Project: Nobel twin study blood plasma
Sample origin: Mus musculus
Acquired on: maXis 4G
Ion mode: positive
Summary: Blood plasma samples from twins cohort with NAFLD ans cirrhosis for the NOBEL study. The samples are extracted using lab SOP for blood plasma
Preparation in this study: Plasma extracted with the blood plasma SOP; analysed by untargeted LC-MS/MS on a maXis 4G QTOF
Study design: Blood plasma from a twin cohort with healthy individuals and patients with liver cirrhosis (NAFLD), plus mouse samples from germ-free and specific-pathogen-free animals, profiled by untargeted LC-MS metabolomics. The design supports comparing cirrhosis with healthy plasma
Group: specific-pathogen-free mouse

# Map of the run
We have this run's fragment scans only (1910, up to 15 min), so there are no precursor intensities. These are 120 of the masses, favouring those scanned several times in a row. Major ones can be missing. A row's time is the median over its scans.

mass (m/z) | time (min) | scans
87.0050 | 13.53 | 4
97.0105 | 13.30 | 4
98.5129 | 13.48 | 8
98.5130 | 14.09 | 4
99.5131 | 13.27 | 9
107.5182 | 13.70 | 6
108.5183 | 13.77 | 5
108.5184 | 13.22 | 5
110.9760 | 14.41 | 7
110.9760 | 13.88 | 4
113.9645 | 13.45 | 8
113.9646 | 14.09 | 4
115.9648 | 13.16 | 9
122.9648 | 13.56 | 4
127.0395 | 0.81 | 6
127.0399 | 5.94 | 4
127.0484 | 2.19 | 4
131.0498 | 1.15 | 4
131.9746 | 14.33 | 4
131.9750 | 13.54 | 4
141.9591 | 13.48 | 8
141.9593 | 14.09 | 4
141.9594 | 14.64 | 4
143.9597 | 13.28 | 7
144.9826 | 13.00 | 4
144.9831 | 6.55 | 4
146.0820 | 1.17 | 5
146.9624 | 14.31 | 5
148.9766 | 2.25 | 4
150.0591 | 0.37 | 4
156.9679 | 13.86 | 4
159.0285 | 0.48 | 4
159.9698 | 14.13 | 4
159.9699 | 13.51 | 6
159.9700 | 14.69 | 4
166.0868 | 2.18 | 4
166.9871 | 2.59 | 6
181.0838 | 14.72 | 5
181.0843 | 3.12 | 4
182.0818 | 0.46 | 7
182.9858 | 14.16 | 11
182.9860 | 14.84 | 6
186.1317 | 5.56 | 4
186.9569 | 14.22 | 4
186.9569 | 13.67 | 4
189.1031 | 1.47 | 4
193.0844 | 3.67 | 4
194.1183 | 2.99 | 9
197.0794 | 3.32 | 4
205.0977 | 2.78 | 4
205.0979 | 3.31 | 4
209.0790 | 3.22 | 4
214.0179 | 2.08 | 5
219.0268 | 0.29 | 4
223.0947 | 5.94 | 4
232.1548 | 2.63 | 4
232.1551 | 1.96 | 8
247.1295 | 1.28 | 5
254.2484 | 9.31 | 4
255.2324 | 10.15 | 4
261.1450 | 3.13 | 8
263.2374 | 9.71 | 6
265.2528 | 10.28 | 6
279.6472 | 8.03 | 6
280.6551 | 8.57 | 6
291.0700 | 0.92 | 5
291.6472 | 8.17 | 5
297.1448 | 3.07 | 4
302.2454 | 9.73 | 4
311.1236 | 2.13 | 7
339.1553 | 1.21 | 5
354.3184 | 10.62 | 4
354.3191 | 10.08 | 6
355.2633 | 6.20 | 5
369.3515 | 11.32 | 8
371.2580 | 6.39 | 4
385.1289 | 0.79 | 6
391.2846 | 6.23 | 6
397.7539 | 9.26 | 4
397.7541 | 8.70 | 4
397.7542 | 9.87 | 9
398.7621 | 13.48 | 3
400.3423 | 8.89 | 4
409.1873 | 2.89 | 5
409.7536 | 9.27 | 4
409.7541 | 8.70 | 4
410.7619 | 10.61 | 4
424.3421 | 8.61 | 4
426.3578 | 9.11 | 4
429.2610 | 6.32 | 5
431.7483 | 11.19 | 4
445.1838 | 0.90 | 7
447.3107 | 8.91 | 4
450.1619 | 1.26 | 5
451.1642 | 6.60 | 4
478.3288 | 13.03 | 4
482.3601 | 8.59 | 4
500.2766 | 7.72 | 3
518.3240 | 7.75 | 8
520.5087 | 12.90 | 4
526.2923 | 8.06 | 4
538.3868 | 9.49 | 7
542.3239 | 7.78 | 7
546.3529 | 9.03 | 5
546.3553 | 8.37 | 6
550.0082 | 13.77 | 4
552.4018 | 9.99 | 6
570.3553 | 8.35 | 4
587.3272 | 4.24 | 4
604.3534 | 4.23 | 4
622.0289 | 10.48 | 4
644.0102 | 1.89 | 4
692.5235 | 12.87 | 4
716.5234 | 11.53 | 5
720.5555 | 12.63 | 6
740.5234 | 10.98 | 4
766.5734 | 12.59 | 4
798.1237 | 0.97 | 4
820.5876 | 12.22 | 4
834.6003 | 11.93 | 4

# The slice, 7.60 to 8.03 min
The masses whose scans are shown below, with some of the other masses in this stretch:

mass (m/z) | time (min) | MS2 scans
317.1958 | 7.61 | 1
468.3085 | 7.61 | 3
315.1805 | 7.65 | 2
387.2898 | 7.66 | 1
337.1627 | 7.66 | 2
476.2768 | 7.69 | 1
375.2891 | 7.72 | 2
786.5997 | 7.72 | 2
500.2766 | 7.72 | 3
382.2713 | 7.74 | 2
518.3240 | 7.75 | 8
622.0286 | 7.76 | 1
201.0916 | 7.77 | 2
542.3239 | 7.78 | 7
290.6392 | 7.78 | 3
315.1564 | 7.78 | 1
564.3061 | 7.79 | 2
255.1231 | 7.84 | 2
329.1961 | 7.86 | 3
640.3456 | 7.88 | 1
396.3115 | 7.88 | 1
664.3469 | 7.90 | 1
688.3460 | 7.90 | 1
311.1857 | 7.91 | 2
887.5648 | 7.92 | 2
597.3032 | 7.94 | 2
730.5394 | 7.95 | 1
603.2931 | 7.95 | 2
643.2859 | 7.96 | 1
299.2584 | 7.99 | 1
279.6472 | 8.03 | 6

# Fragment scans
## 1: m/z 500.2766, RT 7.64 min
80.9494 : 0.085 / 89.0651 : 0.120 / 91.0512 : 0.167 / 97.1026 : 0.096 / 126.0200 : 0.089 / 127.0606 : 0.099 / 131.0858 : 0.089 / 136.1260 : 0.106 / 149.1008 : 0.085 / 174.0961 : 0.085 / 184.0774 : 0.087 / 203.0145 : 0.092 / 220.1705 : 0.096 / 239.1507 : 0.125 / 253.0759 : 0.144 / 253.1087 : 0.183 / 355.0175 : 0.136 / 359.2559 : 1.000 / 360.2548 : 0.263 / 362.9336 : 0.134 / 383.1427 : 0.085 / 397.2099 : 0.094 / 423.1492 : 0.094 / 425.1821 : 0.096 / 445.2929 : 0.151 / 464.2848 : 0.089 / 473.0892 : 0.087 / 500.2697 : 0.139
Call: Ion formula probably C25H43NO7P+.

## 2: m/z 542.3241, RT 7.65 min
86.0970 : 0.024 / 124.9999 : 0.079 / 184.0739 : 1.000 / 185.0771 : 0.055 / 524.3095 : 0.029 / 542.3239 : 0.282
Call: The ion is C28H49NO7P+. Class: Glycerophospholipids.
Assigned peaks:
124.9999: C2H6O4P+
184.0739: C5H15NO4P+
542.3239: C28H49NO7P+ (precursor)

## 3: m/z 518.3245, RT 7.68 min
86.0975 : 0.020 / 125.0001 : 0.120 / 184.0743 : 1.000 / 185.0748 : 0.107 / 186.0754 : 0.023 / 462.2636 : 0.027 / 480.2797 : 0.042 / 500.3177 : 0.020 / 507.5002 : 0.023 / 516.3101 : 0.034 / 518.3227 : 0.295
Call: Probably LPC 18:3, C26H48NO7P, as [M+H]+.
Assigned peaks:
125.0001: C2H6O4P+
184.0743: C5H15NO4P+
518.3227: C26H49NO7P+ (precursor)

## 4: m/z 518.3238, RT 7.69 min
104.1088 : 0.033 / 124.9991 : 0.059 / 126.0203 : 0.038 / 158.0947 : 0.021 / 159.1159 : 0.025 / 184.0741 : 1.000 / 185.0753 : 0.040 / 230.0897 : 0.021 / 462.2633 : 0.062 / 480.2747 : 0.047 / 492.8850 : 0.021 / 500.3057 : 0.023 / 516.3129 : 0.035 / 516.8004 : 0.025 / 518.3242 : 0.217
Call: [M+H]+ of LPC 18:3, C26H48NO7P (rule-based lipid annotation). The chain is known only by its carbons and double bonds.
Assigned peaks:
184.0741: C5H15NO4P+
462.2633: C22H41NO7P+ loss of C4H8
518.3242: C26H49NO7P+ (precursor)

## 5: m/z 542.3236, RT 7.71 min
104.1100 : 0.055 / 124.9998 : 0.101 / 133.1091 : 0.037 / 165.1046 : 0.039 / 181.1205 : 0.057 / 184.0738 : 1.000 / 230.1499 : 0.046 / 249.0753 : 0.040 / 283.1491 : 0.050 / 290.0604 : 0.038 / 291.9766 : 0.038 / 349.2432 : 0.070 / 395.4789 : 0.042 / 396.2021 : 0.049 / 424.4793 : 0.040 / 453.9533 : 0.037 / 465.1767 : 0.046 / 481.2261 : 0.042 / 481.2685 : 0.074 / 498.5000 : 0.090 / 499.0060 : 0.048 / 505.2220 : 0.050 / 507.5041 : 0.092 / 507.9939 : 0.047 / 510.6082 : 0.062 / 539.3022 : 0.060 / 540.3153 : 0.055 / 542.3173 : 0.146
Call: Probably LPC 20:5, C28H48NO7P, as [M+H]+.
Assigned peaks:
124.9998: C2H6O4P+
184.0738: C5H15NO4P+
283.1491: C22H19+

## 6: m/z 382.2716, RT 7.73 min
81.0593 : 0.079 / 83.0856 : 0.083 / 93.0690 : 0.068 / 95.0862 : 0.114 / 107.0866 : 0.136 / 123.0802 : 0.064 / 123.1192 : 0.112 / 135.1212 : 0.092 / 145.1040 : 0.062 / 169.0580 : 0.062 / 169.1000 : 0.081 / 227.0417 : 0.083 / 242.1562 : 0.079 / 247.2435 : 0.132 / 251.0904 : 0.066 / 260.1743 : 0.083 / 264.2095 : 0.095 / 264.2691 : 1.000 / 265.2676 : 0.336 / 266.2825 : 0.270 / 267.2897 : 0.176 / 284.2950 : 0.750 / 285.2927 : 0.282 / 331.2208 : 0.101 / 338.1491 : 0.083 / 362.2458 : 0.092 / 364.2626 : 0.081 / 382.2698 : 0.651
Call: Neutral losses: H3PO4 to 284.2950. Fragments with one fitting formula: 107.0866 C8H11+, 95.0862 C7H11+, 83.0856 C6H11+. No formula scored well. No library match.

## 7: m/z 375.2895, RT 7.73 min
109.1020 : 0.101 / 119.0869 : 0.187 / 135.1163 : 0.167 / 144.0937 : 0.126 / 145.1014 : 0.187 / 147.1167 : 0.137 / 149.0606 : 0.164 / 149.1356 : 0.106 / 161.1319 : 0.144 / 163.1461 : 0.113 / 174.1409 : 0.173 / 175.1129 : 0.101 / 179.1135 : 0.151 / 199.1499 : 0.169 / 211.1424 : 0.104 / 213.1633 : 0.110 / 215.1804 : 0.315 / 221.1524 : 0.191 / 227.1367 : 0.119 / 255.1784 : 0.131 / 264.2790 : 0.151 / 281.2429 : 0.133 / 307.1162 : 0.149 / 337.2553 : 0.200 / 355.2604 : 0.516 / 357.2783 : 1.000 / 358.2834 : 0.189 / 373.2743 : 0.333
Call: The ion is C24H39O3+.

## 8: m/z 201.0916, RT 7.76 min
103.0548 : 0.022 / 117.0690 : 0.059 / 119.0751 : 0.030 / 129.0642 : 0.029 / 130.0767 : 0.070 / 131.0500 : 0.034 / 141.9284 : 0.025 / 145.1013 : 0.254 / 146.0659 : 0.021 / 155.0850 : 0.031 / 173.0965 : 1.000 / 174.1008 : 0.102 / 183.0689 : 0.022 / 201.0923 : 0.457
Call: The ion is C13H13O2+. Another ion of the same compound would help confirm this.
Assigned peaks:
145.1013: C11H13+ loss of C2O2
173.0965: C12H13O+ loss of CO
201.0923: C13H13O2+ (precursor)

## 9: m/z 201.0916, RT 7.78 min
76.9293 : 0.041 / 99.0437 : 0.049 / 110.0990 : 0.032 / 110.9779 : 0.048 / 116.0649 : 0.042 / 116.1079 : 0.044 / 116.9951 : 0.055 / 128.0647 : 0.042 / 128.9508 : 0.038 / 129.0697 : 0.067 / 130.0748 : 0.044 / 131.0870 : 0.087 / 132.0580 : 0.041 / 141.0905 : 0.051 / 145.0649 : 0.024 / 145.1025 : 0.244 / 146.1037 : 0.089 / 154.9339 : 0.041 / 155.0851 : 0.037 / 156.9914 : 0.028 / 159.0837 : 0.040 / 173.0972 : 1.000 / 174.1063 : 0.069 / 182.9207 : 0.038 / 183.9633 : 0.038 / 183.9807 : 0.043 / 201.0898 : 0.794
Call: Neutral losses: CO to 173.0972. Candidate ion formulas, none certain: C13H13O2+, score 0.75. Under C13H13O2+: fragment formulas: 173.0972 C12H13O+, 145.1025 C11H13+, 131.0870 C10H11+, 129.0697 C10H9+, 99.0437 C5H7O2+. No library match.

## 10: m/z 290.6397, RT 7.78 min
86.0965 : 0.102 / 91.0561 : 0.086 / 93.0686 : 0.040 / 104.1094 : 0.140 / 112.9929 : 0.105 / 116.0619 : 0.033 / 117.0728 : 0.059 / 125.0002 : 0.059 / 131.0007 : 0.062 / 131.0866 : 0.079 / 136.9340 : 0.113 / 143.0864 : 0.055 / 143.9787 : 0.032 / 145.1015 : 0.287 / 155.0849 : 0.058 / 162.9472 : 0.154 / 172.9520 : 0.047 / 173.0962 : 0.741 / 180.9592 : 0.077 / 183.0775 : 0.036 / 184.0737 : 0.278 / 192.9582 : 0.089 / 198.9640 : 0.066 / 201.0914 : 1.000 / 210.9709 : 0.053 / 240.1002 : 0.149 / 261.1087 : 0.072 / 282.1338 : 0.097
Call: Fragments with one fitting formula: 86.0965 C5H12N+. No formula scored well. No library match.

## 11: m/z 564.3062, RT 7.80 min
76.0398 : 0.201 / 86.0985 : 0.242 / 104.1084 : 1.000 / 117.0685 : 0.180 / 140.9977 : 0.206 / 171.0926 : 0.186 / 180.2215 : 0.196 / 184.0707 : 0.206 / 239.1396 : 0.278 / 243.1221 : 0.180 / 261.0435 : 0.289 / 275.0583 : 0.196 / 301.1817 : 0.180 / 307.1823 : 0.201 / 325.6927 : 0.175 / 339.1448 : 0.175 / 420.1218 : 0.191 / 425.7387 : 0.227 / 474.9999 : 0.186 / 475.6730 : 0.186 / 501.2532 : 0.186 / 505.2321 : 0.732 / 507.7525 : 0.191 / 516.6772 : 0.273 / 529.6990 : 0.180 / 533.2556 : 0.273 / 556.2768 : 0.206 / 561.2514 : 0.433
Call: Comes out with scan 5, and together they fit one molecule, C28H48NO7P, as [M+H]+ there and [M+Na]+ here. From this scan alone: Fragments with one fitting formula: 171.0926 C11H11N2+, 76.0398 C2H6NO2+. No formula scored well. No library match.

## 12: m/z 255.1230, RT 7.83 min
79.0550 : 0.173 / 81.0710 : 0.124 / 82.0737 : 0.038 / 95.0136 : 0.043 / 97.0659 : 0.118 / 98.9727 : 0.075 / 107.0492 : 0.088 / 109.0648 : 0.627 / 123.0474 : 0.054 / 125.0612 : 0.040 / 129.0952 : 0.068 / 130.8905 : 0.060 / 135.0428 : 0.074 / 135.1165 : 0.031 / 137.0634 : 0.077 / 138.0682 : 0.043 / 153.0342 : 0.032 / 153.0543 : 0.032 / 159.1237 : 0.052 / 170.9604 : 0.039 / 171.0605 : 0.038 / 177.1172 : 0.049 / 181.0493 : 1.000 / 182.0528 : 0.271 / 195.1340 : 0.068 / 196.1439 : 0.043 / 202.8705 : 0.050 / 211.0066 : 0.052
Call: Ion formula probably C13H19O5+.
Assigned peaks:
79.0550: C6H7+
81.0710: C6H9+
95.0136: C5H3O2+
97.0659: C6H9O+
107.0492: C7H7O+
109.0648: C7H9O+
125.0612: C7H9O2+
181.0493: C9H9O4+ loss of C4H10O
Candidates for C13H18O5 [M+H]+, with the chance of each:
diethyl 4-methyl-6-oxocyclohex-4-ene-1,3-dicarboxylate, CCOC(=O)C1CC(C(=O)OCC)C(C)=CC1=O (21%)
diethyl 2-prop-1-en-2-yl-2,3-dihydrofuran-4,5-dicarboxylate, C=C(C)C1CC(C(=O)OCC)=C(C(=O)OCC)O1 (4%)
not listed (75%)

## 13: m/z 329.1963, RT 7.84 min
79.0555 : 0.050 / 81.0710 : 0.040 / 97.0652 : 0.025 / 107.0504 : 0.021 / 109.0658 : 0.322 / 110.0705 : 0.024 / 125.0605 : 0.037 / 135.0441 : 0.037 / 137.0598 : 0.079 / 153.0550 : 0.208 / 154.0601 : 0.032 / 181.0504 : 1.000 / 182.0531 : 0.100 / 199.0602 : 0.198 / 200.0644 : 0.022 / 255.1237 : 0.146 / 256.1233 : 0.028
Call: Likely formula C17H28O6 ([M+H]+, ion C17H29O6+).
Assigned peaks:
79.0555: C6H7+
109.0658: C7H9O+
137.0598: C8H9O2+
153.0550: C8H9O3+
181.0504: C9H9O4+
199.0602: C9H11O5+
255.1237: C13H19O5+ loss of C4H10O
Candidates for C17H28O6 [M+H]+, with the chance of each:
2,3-bis(butoxycarbonyl)cyclohexane-1-carboxylic acid, CCCCOC(=O)C1CCCC(C(=O)O)C1C(=O)OCCCC (15%)
3,5-bis(butoxycarbonyl)cyclohexane-1-carboxylic acid, CCCCOC(=O)C1CC(C(=O)O)CC(C(=O)OCCCC)C1 (8%)
3,4-bis(butoxycarbonyl)cyclohexane-1-carboxylic acid, CCCCOC(=O)C1CCC(C(=O)O)CC1C(=O)OCCCC (6%)
CC(C)COC(=O)C1CCCC(C(=O)O)C1C(=O)OCC(C)C (6%)
2,6-bis(butoxycarbonyl)cyclohexane-1-carboxylic acid, CCCCOC(=O)C1CCCC(C(=O)OCCCC)C1C(=O)O (4%)
not listed (61%)

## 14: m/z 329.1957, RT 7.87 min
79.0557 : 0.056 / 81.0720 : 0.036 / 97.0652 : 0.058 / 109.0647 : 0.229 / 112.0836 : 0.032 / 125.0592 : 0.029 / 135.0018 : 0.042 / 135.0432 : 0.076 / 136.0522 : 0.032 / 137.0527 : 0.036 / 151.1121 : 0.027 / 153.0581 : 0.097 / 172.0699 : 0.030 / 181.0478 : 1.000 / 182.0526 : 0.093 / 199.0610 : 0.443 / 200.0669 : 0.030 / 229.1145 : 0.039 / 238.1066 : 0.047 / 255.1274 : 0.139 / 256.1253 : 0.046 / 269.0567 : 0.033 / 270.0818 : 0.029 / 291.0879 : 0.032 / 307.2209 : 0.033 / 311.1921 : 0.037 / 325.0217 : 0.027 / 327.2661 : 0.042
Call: Ion formula probably C17H29O6+. Another ion of the same compound would help confirm this.

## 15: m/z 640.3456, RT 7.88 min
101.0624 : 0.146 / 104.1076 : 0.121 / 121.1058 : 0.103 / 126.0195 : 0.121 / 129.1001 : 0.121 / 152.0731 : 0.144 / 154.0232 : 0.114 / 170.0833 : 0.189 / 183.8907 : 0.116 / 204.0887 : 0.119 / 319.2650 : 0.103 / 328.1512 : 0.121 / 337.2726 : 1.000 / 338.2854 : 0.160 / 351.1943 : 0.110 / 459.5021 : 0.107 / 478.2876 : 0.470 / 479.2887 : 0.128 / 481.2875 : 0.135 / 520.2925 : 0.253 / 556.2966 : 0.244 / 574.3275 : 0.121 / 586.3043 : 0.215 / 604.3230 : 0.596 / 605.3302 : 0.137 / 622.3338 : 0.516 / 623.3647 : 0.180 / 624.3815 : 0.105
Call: Fragments with one fitting formula: 126.0195 C5H4NO3+, 104.1076 C5H14NO+. No formula scored well. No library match.

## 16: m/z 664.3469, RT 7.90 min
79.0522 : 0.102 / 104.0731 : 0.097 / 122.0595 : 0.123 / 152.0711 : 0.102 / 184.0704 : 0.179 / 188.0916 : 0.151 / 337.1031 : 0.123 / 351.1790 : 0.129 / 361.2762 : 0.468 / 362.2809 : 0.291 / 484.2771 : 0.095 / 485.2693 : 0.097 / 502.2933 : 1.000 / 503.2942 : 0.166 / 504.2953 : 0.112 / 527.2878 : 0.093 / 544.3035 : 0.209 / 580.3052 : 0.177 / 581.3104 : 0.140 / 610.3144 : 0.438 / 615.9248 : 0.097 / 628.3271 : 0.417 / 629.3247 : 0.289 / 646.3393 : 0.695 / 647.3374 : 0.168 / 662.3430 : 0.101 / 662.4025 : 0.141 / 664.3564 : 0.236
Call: Best formula C37H44F3N5O3 as [M+H]+; not identified further.
Assigned peaks:
152.0711: C8H10NO2+
184.0704: C5H9F3N3O+
580.3052: C35H41F3NO3+ loss of C2H4N4
628.3271: C37H41F3N5O+ loss of 2 H2O
646.3393: C37H43F3N5O2+ loss of H2O
664.3564: C37H45F3N5O3+ (precursor)

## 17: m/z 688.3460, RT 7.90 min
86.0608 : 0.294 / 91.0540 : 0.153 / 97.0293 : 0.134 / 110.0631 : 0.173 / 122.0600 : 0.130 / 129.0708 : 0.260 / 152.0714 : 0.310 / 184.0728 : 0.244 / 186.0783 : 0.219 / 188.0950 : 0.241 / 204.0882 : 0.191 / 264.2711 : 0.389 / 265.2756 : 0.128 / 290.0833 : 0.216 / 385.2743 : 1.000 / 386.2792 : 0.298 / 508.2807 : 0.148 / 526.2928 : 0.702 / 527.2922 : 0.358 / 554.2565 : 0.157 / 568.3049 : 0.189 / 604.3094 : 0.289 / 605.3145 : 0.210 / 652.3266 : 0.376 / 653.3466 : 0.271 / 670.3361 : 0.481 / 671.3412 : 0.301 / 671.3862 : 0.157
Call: Neutral losses: 2 H2O to 652.3266. Fragments with one fitting formula: 152.0714 C8H10NO2+, 129.0708 C10H9+, 97.0293 C5H5O2+, 91.0540 C7H7+, 86.0608 C4H8NO+. Often a marker: 91.0540 (benzyl or tropylium); isomers are possible. No formula scored well. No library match.

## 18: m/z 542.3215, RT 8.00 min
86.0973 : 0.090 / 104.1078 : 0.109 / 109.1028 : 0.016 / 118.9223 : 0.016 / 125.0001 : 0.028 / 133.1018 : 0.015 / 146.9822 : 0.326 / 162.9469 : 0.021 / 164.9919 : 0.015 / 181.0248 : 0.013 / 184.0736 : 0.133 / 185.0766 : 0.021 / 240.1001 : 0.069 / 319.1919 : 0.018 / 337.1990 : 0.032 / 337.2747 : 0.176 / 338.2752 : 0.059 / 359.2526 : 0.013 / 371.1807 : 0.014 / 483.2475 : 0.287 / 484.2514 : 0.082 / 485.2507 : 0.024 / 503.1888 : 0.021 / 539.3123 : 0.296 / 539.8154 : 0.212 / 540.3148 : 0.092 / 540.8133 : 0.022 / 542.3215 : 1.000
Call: Likely formula C26H50NO7P ([M+Na]+, ion C26H50NNaO7P+).

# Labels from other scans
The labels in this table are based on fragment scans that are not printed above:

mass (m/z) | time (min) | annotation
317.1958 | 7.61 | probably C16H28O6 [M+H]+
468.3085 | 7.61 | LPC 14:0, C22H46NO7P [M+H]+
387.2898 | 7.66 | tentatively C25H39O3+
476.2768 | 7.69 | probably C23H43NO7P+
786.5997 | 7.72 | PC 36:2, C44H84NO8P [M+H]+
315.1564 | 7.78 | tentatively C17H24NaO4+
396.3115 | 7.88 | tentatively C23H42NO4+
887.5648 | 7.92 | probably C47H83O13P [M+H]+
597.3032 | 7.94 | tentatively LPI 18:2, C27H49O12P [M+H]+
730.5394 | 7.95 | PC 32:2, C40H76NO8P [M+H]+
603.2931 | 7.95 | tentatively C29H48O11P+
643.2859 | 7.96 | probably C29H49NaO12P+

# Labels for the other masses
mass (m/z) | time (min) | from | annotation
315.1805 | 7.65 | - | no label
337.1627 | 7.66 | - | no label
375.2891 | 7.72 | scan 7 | probably C24H39O3+
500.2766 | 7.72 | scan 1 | tentatively C25H43NO7P+
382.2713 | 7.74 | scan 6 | no label
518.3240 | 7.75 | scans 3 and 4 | likely LPC 18:3, C26H48NO7P [M+H]+
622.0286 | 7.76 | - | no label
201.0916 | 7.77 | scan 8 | probably C13H13O2+
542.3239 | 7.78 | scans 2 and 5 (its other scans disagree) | likely LPC 20:5, C28H48NO7P [M+H]+
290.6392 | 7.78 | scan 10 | no label
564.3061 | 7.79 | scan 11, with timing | probably [M+Na]+ of the molecule that gives 542.3239 (likely LPC 20:5)
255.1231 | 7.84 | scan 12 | tentatively C13H19O5+
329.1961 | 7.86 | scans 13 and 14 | probably C17H28O6 [M+H]+
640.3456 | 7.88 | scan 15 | no label
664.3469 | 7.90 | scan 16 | probably C37H44F3N5O3 [M+H]+
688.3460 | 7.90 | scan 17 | no label
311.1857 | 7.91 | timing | probably [M+H-H2O]+ of the molecule that gives 329.1961 (C17H28O6)
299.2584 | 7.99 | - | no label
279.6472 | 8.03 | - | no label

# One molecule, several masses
- At 7.78 min, 2 masses probably come from one molecule, likely LPC 20:5 (C28H48NO7P): 542.3239 [M+H]+ and 564.3061 [M+Na]+.
- At 7.86 min, 2 masses probably come from one molecule, C17H28O6: 329.1961 [M+H]+ and 311.1857 [M+H-H2O]+.